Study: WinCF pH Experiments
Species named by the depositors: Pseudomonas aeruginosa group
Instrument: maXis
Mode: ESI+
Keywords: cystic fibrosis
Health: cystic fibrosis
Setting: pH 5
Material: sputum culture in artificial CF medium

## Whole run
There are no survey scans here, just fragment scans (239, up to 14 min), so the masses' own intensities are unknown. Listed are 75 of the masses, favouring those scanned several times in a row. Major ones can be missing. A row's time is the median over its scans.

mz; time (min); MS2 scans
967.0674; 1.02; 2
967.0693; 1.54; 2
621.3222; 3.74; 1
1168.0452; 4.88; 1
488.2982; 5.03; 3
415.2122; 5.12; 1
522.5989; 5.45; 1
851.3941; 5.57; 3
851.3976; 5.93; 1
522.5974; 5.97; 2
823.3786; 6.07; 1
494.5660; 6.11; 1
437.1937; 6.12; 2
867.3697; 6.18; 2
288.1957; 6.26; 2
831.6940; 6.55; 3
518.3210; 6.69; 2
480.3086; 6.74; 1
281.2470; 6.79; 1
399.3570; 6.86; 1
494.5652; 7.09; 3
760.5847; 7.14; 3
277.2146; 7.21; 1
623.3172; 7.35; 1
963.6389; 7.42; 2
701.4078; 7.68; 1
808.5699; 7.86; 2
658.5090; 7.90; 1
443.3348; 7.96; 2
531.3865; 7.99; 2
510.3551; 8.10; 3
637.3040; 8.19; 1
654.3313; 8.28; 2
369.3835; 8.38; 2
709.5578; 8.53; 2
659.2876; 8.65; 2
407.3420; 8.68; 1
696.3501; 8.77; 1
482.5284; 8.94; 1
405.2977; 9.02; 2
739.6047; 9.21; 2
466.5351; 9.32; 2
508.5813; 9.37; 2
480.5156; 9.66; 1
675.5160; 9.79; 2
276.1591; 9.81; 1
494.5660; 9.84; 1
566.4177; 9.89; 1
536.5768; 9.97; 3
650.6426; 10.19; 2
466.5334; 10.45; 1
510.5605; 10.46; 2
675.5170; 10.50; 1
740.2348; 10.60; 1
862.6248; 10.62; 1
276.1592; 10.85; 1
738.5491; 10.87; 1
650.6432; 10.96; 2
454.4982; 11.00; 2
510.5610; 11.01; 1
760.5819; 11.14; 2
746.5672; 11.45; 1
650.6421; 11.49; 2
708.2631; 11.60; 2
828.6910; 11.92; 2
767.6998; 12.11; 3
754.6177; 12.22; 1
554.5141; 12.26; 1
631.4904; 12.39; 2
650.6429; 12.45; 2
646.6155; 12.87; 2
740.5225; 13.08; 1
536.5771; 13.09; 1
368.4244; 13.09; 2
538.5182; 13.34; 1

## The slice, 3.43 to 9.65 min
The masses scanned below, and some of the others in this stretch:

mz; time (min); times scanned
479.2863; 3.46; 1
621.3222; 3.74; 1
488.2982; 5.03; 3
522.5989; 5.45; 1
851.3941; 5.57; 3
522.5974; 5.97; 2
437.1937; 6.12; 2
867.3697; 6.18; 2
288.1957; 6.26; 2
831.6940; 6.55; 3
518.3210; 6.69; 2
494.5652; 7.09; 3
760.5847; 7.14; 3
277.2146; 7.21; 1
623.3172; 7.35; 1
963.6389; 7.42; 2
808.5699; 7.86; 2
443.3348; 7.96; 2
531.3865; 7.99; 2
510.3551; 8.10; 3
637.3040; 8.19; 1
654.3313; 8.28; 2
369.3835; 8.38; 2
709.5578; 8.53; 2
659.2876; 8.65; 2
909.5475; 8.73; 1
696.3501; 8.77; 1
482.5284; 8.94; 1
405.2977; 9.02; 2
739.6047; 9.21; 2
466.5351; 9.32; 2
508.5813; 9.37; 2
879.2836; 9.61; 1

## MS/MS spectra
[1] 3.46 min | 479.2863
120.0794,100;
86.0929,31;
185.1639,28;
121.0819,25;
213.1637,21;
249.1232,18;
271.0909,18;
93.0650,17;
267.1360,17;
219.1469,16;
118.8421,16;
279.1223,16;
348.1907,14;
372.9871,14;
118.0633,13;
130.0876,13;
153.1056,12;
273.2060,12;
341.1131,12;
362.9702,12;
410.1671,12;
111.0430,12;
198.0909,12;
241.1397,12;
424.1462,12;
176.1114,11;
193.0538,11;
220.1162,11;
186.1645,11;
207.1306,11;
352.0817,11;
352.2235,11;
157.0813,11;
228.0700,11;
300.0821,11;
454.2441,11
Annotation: Best ion formula, uncertain: C24H39N4O6+.

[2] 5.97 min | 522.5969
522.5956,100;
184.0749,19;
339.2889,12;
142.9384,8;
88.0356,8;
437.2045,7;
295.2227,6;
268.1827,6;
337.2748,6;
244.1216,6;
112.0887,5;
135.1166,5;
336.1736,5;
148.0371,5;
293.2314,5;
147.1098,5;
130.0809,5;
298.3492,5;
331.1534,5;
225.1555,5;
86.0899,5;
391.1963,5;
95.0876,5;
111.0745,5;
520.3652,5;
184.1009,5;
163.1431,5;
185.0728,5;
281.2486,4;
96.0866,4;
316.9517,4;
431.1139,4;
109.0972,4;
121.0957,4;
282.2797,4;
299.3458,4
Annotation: Low-mass fragments fit 163.1431 C7H19N2O2+, 135.1166 C10H15+.

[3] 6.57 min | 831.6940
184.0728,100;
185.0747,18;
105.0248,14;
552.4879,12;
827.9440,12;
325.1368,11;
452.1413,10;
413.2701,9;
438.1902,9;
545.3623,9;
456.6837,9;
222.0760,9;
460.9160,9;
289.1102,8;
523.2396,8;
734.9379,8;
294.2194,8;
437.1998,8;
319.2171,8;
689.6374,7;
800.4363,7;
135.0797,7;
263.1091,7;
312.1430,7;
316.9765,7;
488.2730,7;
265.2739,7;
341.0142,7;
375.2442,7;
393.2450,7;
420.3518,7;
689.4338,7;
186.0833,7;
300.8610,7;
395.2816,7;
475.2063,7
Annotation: A weak lead: SM 42:0;O4, C47H97N2O8P, [M+H-H2O]+. (p = 0.59).
Peak formulas, by exact mass: 222.0760 C11H12NO4+; 135.0797 C9H11O+

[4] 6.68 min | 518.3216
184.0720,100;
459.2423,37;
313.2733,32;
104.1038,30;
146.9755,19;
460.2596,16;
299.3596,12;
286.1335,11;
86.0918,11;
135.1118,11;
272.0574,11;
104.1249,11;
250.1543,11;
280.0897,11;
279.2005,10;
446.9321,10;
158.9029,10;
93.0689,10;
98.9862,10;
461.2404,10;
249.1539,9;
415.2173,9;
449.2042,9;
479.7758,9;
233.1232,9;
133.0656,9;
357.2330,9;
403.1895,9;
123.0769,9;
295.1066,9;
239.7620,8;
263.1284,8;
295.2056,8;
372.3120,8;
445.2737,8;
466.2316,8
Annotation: Best ion formula, uncertain: C24H50NNaO7P+.

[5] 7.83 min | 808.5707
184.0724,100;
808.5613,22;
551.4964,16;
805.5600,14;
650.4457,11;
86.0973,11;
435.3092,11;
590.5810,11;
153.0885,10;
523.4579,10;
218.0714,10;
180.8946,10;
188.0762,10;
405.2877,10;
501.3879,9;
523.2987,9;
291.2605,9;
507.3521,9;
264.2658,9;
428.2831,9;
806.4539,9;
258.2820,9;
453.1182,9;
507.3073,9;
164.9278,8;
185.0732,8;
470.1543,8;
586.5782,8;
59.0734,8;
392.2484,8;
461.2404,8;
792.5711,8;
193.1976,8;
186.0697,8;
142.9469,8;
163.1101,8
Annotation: C42H83NO11P+; most likely C42H82NO11P as [M+H]+. No structure assigned. (p = 0.81).
Chance of each structure: CCCCCCCCCCCCCCCC(=O)OCC(COP(=O)([O-])OCC[N+](C)(C)C)OC(=O)CCCCCCCC1OOC(CCCCCCCC)O1 as [M+H]+ (0.44); CCCCCCCCCCCCCCCC(=O)OCC(COP(=O)(O)OCC[N+](C)(C)C)OC(=O)CCCCCCCC1OOOC1CCCCCCCC as [M]+ (0.08); other (0.48)
Peak formulas, by exact mass: 808.5613 C42H83NO11P+ (precursor); 586.5782 C36H76NO4+; 507.3073 C25H48O8P+; 435.3092 C26H43O5+; 86.0973 C5H12N+

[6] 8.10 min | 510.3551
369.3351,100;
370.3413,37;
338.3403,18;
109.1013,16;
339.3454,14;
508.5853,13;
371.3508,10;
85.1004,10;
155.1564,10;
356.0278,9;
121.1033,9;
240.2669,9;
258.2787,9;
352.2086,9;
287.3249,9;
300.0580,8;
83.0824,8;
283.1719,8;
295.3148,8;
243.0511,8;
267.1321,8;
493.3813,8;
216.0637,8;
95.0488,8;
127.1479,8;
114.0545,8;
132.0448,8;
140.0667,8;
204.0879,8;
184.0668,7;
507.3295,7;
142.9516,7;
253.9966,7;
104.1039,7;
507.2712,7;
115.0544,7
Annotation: LPE 20:0, C25H52NO7P, [M+H]+; lysophosphatidylethanolamine by its class-specific fragments.
Peak formulas, by exact mass: 371.3508 C23H47O3+; 369.3351 C23H45O3+; 338.3403 C22H44NO+; 258.2787 C16H36NO+; 240.2669 C16H34N+; 216.0637 C5H15NO6P+; 132.0448 C8H6NO+; 127.1479 C9H19+; 115.0544 C9H7+; 114.0545 C5H8NO2+; 109.1013 C8H13+; 95.0488 C6H7O+; 85.1004 C6H13+

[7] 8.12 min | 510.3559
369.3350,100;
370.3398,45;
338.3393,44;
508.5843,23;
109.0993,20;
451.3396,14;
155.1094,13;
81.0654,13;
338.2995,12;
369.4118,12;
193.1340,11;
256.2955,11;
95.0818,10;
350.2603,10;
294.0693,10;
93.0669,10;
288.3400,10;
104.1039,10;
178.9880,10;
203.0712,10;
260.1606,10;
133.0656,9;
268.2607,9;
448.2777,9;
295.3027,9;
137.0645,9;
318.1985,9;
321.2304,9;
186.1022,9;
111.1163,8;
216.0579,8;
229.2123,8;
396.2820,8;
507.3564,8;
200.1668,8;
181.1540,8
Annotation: lysophosphatidylethanolamine; LPE 20:0; C25H52NO7P; [M+H]+. The spectrum gives chain length, not branching or attachment site.
Peak formulas, by exact mass: 369.3350 C23H45O3+; 338.3393 C22H44NO+; 203.0712 C12H11O3+; 133.0656 C9H9O+; 111.1163 C8H15+

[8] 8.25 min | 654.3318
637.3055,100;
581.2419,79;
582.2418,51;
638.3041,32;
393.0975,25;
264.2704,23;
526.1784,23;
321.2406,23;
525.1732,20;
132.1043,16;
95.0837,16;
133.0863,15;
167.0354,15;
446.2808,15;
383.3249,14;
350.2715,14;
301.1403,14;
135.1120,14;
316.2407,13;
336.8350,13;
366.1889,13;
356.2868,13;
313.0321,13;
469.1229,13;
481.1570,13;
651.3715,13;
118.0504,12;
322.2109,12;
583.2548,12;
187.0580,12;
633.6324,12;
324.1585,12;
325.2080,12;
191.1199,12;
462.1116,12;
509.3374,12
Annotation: Best ion formula, uncertain: C33H54NO8P2+. This spectrum alone may not be enough to confirm it.

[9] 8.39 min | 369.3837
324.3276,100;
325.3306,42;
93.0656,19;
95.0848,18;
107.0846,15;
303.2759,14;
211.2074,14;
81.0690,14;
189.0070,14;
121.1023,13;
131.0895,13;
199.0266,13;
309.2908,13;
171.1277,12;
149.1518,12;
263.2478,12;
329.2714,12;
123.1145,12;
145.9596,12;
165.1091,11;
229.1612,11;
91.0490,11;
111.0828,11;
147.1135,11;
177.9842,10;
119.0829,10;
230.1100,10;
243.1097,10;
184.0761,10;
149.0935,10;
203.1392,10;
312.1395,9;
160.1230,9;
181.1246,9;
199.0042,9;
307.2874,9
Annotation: Best ion formula, uncertain: C23H49N2O+. Some main peaks are unassigned, so the spectrum may be mixed.

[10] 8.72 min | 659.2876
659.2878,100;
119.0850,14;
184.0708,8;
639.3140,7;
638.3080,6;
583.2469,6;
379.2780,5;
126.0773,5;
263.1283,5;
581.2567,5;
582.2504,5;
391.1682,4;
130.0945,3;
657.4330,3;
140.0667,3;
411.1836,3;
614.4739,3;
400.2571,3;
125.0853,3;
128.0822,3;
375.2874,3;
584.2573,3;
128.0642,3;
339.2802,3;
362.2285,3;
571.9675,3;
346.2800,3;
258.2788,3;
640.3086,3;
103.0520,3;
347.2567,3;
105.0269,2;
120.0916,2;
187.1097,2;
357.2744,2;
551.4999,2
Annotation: Losses from the precursor: C2H5NO2 to 584.2573. Low-mass fragments fit 119.0850 C9H11+.

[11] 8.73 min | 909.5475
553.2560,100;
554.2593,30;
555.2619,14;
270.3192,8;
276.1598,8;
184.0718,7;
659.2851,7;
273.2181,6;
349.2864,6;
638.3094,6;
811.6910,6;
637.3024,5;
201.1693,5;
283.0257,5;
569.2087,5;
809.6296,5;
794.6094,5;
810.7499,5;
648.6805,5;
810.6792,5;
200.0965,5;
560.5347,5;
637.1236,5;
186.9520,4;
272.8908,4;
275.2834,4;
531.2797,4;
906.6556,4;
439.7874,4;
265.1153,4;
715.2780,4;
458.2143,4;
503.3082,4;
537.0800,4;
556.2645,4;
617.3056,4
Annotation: A weak lead: PI 38:4, C47H83O13P, [M+Na]+. Another ion of the same compound would help confirm this. (p = 0.65).
Peak formulas, by exact mass: 569.2087 C25H39NaO11P+; 273.2181 C17H30NaO+

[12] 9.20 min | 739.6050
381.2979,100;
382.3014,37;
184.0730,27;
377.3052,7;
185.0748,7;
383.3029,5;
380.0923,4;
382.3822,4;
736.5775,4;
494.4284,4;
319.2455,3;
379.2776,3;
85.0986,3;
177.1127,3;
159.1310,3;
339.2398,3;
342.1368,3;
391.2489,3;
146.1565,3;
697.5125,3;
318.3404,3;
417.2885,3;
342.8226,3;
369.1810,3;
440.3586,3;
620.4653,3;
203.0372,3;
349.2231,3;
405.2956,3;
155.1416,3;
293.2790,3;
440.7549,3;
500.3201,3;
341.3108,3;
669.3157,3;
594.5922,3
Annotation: Ion formula C42H84NaO8+; adduct and structure open. (p = 0.96).
Peak formulas, by exact mass: 377.3052 C24H41O3+

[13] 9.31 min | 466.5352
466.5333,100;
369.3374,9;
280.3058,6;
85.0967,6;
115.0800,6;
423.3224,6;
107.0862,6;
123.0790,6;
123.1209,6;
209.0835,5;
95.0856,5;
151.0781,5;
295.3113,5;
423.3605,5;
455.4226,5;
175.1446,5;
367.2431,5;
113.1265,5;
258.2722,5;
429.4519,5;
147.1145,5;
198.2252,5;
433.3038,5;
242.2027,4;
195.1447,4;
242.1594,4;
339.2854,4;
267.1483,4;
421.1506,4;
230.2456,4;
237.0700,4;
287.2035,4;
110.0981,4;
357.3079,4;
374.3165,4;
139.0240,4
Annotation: Best ion formula, uncertain: C32H68N+. A better scan would help confirm this.

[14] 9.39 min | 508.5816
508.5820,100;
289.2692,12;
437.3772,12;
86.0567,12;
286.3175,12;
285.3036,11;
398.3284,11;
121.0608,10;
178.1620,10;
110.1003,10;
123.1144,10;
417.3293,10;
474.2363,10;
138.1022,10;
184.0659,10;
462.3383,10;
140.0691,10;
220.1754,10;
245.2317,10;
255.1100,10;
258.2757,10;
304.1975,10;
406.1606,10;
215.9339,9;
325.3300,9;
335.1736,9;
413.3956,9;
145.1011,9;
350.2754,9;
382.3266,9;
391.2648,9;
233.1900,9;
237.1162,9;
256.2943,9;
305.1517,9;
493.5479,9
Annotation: Best ion formula, uncertain: C35H74N+. A better scan would help confirm this. Some main peaks are unassigned, so the spectrum may be mixed.

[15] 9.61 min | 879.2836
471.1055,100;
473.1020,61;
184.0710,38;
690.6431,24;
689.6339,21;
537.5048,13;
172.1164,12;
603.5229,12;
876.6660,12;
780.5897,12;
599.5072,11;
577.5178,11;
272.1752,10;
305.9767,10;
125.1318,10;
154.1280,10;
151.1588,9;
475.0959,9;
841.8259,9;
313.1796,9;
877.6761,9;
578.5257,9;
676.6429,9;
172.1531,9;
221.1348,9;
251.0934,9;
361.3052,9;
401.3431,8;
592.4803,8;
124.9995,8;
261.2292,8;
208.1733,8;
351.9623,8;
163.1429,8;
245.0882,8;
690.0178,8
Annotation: Low-mass fragments fit 163.1429 C7H19N2O2+, 125.1318 C9H17+.

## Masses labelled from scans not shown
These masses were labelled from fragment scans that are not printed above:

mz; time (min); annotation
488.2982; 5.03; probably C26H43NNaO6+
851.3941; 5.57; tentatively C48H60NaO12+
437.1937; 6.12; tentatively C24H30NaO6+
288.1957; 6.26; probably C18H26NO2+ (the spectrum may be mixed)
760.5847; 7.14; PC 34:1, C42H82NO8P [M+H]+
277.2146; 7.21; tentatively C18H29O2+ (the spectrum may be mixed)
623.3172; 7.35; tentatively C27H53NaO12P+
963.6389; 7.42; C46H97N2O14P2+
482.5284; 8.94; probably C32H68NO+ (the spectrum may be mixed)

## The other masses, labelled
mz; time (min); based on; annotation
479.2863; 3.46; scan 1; tentatively C24H39N4O6+
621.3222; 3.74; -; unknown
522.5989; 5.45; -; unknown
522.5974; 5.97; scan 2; unknown
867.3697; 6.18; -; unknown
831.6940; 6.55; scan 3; tentatively SM 42:0;O4, C47H97N2O8P [M+H-H2O]+
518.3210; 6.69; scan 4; tentatively C24H50NNaO7P+
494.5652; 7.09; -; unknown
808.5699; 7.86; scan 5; probably C42H82NO11P [M+H]+
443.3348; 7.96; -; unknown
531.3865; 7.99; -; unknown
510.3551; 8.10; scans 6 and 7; LPE 20:0, C25H52NO7P [M+H]+
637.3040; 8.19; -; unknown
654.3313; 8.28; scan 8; tentatively C33H54NO8P2+
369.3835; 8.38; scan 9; tentatively C23H49N2O+ (the spectrum may be mixed)
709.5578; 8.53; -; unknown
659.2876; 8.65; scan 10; unknown
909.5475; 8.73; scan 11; tentatively PI 38:4, C47H83O13P [M+Na]+
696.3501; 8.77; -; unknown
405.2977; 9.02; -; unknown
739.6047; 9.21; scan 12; C42H84NaO8+
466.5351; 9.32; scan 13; tentatively C32H68N+
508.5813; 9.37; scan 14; tentatively C35H74N+ (the spectrum may be mixed)
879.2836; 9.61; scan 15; unknown